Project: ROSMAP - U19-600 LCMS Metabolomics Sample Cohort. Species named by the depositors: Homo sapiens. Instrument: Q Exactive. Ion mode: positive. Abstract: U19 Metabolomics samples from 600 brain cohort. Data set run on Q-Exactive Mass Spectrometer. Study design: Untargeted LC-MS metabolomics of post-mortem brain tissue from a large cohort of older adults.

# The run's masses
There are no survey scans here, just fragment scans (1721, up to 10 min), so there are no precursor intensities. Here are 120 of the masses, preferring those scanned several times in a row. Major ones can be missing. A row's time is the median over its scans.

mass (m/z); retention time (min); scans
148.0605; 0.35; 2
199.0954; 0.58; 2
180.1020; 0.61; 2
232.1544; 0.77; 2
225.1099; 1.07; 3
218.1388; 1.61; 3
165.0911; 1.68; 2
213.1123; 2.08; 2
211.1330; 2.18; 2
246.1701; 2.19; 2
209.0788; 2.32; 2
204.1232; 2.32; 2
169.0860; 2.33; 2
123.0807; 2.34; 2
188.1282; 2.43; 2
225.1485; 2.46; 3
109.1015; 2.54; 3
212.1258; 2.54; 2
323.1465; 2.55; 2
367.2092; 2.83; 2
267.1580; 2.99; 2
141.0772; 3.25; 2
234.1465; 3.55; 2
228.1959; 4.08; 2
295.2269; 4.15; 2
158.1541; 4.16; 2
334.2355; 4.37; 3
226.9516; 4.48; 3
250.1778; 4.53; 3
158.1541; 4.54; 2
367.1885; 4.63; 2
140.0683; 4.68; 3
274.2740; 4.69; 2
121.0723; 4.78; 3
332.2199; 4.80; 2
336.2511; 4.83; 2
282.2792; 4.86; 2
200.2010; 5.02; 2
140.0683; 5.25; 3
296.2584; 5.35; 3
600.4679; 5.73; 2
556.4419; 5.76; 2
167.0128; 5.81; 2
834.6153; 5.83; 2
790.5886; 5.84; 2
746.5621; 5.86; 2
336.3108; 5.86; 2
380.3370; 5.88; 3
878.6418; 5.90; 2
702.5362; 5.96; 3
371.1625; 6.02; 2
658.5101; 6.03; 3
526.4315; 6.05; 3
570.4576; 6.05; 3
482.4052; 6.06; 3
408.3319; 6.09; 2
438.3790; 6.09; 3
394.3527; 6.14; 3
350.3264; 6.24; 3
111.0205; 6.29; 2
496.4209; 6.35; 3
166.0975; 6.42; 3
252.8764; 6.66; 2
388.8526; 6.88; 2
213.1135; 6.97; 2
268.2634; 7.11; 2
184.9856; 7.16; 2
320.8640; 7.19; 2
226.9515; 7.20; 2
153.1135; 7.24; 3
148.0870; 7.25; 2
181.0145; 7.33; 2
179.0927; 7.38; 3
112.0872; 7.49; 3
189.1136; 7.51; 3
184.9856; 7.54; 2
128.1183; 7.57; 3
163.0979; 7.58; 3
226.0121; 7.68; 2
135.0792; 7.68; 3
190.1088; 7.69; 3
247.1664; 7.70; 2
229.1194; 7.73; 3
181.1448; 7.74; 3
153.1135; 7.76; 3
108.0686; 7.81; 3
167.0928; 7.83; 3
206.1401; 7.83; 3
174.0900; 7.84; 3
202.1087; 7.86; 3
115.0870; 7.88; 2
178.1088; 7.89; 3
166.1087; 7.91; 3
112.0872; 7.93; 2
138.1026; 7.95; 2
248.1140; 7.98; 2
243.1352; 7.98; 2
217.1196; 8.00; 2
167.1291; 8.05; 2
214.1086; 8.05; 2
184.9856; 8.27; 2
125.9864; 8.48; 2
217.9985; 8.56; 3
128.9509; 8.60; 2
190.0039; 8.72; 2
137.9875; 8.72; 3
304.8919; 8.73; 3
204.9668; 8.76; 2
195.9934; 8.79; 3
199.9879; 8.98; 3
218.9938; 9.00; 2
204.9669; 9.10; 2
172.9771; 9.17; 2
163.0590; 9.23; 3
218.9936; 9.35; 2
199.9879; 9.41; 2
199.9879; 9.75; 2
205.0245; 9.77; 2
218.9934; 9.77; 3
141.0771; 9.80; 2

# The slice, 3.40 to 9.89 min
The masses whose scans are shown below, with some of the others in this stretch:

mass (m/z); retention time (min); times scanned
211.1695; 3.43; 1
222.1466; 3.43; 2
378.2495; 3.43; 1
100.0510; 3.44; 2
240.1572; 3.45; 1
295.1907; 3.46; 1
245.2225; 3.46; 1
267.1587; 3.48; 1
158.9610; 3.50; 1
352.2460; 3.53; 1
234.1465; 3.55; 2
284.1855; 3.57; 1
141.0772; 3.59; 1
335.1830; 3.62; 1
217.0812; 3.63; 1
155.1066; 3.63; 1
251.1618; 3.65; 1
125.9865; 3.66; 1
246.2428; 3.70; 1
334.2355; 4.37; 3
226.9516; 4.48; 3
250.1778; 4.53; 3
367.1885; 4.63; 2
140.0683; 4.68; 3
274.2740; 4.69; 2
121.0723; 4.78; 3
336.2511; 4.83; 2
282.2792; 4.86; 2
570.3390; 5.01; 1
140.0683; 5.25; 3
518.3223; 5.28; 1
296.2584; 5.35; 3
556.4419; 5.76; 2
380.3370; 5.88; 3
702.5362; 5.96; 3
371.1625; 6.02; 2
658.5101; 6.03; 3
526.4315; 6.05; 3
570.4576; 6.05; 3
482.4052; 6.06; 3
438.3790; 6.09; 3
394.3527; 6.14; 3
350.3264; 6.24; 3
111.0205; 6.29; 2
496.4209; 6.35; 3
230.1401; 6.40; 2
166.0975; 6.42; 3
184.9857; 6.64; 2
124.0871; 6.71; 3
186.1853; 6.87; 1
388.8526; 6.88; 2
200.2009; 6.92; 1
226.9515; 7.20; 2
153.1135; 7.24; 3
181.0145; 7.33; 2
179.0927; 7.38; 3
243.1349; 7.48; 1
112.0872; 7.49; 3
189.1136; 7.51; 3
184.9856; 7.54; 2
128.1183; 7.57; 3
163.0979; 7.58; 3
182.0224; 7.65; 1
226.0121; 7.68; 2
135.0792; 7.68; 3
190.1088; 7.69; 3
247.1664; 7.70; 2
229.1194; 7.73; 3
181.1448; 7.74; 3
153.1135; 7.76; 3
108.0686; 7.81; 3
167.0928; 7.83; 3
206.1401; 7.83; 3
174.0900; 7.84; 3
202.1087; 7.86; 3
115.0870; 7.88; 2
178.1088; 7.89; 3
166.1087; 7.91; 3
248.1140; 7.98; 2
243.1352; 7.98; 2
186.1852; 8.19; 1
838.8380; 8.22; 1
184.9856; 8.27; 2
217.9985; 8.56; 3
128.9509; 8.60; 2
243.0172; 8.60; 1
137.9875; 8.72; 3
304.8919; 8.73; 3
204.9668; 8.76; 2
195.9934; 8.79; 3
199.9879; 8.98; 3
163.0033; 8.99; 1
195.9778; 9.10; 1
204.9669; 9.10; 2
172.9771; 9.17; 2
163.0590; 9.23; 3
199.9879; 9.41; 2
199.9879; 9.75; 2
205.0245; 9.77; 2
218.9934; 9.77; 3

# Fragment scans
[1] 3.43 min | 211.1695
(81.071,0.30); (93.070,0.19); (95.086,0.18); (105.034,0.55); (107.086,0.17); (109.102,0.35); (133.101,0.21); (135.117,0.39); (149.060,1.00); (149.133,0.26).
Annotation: Ion C13H23O2+, likely [M+H]+ of C13H22O2; structure open. (p = 0.95)

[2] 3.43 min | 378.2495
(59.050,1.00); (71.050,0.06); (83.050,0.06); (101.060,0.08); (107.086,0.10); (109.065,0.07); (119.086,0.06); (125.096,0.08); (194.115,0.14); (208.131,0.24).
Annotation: Ion C18H36NO7+, likely [M+NH4]+ of C18H32O7; structure open. (p = 0.78)

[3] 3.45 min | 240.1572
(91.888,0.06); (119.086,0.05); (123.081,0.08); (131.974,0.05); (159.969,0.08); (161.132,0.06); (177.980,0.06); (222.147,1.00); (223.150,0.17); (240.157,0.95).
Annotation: Precursor loses H2O to 222.147. Ranked ion formulas (unconfirmed): C11H23NNaO3+, score 0.24.

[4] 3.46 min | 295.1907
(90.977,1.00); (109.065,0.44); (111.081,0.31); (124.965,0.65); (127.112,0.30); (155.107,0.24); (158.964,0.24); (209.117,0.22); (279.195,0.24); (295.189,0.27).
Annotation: Ion C17H27O4+, likely [M+H]+ of C17H26O4; structure open. (p = 0.77)

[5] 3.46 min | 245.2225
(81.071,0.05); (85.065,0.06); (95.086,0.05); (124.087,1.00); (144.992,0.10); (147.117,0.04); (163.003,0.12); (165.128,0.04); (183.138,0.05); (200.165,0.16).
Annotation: Precursor loses C2H7N to 200.165. Small ions: 85.065 C5H9O+.

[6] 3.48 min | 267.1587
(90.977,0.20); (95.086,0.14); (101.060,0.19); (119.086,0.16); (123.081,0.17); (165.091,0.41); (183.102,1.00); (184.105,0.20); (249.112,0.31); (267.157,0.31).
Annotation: Ion formula C15H23O4+; adduct and structure open. This scan alone may not settle the call. (p = 0.94).
Candidates for C15H22O4 [M+H]+, with the chance of each:
- 14% CC1=COC2OC3(C)CCC4C(C)CCC1C24OO3
- 5% CCC(C)C(=O)OC1CC2CC1CC21COC(=O)C1
- 4% Leptospermone, CC(C)CC(=O)C1C(=O)C(C)(C)C(=O)C(C)(C)C1=O
- 3% Deoxyartemisinin, CC1CCC2C(C)C(=O)OC3OC4(C)CCC1C32O4
- 3% CC(C)C1C2=C(OC1O)C(C)(C)C(=O)C(C)(C)C2=O
- 71% something else

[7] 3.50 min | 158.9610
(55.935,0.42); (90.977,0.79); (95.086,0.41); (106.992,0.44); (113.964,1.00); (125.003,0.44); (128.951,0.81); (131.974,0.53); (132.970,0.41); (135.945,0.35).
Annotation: Reads as inorganic or metal-containing ion. (p = 0.80)

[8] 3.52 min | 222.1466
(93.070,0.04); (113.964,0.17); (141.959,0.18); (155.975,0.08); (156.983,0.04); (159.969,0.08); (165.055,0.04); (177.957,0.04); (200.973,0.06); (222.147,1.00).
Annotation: Ion formula C11H21NNaO2+; adduct and structure open. This ion alone may not settle the call.

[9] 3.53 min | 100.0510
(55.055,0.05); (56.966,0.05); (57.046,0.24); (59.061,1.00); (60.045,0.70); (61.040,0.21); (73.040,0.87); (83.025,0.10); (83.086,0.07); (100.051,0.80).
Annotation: Precursor loses NH3 to 83.025, HCN to 73.040, HNCO to 57.046. Small ions: 83.025 C3H3N2O+.

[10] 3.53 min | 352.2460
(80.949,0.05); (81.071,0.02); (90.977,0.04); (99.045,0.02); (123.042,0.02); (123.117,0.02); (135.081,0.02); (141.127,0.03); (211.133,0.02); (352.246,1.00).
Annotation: Best ion formula, uncertain: C18H35NNaO4+. This ion alone may not settle the call. (p = 0.76)

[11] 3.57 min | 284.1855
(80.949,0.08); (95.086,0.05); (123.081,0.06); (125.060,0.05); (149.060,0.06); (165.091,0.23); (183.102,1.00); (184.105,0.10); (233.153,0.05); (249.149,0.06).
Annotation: Ion C15H26NO4+, likely [M+NH4]+ of C15H22O4; structure open. (p = 0.85)

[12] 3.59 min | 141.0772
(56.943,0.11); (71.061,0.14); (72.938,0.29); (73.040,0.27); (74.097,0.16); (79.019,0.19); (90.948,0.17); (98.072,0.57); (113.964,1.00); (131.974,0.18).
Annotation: Precursor loses HNCO to 98.072. Assigned ions: 98.072 C4H8N3+, 73.040 C2H5N2O+, 71.061 C3H7N2+. Best ion formula, uncertain: C5H9N4O+. Much of the strong signal is not assigned to this ion.

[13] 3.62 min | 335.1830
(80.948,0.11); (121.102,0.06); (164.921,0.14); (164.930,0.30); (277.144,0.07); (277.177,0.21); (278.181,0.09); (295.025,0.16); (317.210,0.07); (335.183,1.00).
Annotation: Ion formula C17H28NaO5+; adduct and structure open. This ion alone may not settle the call.

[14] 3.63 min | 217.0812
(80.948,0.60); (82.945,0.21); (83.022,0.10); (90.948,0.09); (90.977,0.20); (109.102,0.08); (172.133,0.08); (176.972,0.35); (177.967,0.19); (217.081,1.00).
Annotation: Unknown.

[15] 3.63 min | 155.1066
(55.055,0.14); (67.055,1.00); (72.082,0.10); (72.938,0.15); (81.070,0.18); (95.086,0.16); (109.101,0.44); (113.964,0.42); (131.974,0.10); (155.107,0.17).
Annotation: Precursor loses CH2O2 to 109.101, C2H4O2 to 95.086. Ion C9H15O2+, likely [M+H]+ of C9H14O2; structure open. (p = 0.90)

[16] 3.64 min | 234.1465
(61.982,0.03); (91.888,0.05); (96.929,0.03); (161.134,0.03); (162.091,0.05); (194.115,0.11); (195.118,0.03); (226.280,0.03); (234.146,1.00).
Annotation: Ion formula C12H21NNaO2+; adduct and structure open. This ion alone may not settle the call.

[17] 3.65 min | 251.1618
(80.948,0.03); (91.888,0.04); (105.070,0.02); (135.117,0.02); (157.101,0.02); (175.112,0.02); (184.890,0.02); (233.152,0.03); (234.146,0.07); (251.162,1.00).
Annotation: Precursor loses H2O to 233.152. Best ion formula, uncertain: C13H24NaO3+. This scan alone may not settle the call.

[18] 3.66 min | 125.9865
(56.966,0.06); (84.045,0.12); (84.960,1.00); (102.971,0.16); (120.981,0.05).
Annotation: Reads as calcium adduct ion (CaC3H4NO2+). (p = 0.65)

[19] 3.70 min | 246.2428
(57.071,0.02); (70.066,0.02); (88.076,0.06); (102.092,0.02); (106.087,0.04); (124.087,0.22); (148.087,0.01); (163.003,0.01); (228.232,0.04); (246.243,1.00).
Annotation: Precursor loses H2O to 228.232. Ion formula C14H32NO2+; adduct and structure open.

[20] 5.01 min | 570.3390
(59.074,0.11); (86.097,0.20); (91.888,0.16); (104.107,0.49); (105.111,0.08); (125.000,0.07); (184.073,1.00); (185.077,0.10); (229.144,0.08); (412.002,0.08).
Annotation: Small ions: 104.107 C5H14NO+, 86.097 C5H12N+. Often a marker: 104.107 (choline); isomers are possible.

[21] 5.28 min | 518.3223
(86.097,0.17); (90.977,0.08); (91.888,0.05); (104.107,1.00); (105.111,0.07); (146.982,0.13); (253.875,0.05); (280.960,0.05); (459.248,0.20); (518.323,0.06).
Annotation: Tentatively the lipid LPC 16:0 (C24H50NO7P, [M+Na]+). (p = 0.70)

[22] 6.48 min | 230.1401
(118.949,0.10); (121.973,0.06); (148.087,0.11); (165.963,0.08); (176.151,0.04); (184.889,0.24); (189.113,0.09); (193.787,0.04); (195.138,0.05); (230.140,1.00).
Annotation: Ion formula C12H16N5+; adduct and structure open. This scan alone may not settle the call.

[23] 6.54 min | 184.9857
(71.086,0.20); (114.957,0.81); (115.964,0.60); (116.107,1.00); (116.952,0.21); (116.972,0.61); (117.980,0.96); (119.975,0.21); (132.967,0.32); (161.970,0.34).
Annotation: Reads as inorganic or metal-containing ion. (p = 0.80)

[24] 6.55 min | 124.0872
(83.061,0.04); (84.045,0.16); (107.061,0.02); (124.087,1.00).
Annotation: Ion C6H10N3+, likely [M+H]+ of C6H9N3; structure open.

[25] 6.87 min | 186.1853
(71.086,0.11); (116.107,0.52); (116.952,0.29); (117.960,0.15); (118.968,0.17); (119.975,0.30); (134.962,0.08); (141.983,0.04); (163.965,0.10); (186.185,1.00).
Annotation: Assigned product ions: 116.107 C6H14NO+, 71.086 C5H11+. Ion C11H24NO+, likely [M+H]+ of C11H23NO; structure open.

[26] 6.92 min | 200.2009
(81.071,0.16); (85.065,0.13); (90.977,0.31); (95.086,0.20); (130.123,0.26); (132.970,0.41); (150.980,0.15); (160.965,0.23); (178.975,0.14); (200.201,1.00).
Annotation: Assigned ions: 130.123 C7H16NO+, 95.086 C7H11+, 85.065 C5H9O+, 81.071 C6H9+. Best ion formula, uncertain: C12H26NO+.

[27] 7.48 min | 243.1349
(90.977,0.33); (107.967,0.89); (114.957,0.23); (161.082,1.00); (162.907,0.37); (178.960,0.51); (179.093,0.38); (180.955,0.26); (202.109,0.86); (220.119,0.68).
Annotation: Ion formula C12H15N6+; adduct and structure open. This ion alone may not settle the call. Much of the strong signal is not assigned to this ion.

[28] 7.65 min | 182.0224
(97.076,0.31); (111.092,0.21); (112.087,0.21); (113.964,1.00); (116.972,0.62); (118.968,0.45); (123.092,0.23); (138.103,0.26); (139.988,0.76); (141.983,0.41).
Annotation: No confident match or formula.

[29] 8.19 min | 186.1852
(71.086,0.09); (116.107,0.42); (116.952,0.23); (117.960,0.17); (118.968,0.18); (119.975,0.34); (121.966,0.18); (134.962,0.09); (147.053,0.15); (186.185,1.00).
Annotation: Best ion formula, uncertain: C11H24NO+.

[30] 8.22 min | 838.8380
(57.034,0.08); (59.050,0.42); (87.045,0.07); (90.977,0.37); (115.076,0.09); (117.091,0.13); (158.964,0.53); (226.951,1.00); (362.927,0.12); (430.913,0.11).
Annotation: Small ions: 117.091 C6H13O2+, 115.076 C6H11O2+, 87.045 C4H7O2+.

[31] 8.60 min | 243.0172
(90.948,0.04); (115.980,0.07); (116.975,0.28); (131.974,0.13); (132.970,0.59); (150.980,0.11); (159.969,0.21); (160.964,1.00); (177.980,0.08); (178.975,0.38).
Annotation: Reads as inorganic or metal-containing ion. (p = 0.80)

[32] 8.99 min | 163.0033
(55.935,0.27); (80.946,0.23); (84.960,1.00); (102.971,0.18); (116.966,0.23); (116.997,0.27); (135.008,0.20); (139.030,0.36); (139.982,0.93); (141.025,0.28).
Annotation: Reads as inorganic or metal-containing ion. (p = 0.80)

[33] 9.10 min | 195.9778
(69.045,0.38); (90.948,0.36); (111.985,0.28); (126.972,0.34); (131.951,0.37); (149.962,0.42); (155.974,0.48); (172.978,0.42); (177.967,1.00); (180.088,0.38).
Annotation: Reads as inorganic or metal-containing ion. (p = 0.80)

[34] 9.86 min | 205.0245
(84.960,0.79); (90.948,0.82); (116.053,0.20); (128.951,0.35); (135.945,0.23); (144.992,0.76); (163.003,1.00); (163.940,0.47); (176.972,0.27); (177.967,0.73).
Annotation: Reads as inorganic or metal-containing ion. (p = 0.80)

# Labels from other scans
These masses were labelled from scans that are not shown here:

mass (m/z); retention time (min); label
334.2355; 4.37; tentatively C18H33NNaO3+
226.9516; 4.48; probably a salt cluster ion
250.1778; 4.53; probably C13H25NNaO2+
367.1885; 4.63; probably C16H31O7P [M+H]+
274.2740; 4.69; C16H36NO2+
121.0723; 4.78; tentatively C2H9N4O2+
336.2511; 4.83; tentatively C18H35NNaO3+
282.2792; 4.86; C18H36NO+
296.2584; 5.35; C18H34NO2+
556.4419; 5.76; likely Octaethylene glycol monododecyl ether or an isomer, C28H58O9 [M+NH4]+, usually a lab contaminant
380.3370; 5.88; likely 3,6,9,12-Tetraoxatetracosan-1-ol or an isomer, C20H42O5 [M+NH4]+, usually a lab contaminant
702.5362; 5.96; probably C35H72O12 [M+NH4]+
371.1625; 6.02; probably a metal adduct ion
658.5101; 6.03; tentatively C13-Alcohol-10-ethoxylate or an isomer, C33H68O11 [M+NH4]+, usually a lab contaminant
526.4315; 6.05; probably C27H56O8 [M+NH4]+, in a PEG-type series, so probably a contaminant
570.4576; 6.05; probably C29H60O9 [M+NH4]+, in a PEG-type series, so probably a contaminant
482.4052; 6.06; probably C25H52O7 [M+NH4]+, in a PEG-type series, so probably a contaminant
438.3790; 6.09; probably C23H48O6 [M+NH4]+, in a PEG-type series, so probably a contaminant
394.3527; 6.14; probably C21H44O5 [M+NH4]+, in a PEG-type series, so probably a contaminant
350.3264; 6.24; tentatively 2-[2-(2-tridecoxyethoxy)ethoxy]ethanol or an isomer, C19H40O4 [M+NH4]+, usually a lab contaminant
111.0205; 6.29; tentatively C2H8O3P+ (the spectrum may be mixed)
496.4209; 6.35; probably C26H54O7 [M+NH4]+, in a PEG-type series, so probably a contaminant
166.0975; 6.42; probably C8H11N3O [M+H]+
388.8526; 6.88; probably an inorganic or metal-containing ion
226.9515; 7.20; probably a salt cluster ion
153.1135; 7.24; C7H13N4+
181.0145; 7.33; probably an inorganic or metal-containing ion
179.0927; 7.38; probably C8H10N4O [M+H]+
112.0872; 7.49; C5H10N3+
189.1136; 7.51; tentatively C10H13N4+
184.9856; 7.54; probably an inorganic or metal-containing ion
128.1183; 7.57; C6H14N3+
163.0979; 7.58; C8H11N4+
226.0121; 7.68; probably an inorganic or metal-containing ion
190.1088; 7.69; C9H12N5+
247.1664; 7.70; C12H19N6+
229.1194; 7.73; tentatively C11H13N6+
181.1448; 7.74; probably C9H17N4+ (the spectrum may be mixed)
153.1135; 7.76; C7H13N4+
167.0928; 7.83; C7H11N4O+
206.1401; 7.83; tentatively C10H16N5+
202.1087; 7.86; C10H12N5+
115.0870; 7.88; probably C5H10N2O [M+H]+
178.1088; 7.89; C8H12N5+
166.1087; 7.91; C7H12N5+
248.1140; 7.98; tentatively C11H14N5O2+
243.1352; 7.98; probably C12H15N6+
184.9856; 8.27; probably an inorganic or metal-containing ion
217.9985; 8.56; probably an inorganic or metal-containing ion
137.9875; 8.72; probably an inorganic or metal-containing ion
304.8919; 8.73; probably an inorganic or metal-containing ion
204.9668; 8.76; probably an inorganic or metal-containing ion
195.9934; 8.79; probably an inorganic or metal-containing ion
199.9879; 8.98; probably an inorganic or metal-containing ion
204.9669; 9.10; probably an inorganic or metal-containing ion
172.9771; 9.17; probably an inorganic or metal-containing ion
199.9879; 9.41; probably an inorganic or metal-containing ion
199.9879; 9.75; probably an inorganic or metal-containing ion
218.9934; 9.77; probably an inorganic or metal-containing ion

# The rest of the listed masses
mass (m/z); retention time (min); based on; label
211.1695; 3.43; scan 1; probably C13H22O2 [M+H]+
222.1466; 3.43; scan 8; probably C11H21NNaO2+
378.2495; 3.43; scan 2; probably C18H32O7 [M+NH4]+
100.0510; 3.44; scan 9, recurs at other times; unlabelled (perhaps background, or a peak's tail)
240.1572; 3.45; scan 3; unlabelled
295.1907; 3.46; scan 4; probably C17H26O4 [M+H]+
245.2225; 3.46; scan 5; unlabelled
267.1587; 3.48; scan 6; probably C15H23O4+
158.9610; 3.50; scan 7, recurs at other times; probably an inorganic or metal-containing ion (perhaps background, or a peak's tail)
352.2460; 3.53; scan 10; tentatively C18H35NNaO4+
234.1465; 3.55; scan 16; probably C12H21NNaO2+
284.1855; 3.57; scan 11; probably C15H22O4 [M+NH4]+
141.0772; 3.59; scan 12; tentatively C5H9N4O+ (the spectrum may be mixed)
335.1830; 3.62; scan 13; probably C17H28NaO5+
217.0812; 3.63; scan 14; unlabelled
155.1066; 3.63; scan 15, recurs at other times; probably C9H14O2 [M+H]+ (perhaps background, or a peak's tail)
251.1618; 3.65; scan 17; tentatively C13H24NaO3+
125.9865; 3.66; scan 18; probably a calcium adduct ion
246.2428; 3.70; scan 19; probably C14H32NO2+
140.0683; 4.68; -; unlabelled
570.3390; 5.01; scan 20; unlabelled
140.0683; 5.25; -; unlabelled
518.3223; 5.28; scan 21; tentatively LPC 16:0, C24H50NO7P [M+Na]+
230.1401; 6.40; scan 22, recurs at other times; probably C12H16N5+ (perhaps background, or a peak's tail)
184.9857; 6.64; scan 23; probably an inorganic or metal-containing ion
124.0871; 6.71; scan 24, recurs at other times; probably C6H9N3 [M+H]+ (perhaps background, or a peak's tail)
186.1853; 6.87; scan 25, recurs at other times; probably C11H23NO [M+H]+ (perhaps background, or a peak's tail)
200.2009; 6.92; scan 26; tentatively C12H26NO+
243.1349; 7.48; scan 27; probably C12H15N6+ (the spectrum may be mixed)
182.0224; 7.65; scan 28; unlabelled
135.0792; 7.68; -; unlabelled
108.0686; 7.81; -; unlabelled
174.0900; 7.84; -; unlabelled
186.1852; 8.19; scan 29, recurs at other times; tentatively C11H24NO+ (perhaps background, or a peak's tail)
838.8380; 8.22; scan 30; unlabelled
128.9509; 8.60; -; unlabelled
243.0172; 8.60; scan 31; probably an inorganic or metal-containing ion
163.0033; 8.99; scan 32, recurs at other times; probably an inorganic or metal-containing ion (perhaps background, or a peak's tail)
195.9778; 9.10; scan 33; probably an inorganic or metal-containing ion
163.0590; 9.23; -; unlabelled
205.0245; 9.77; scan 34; probably an inorganic or metal-containing ion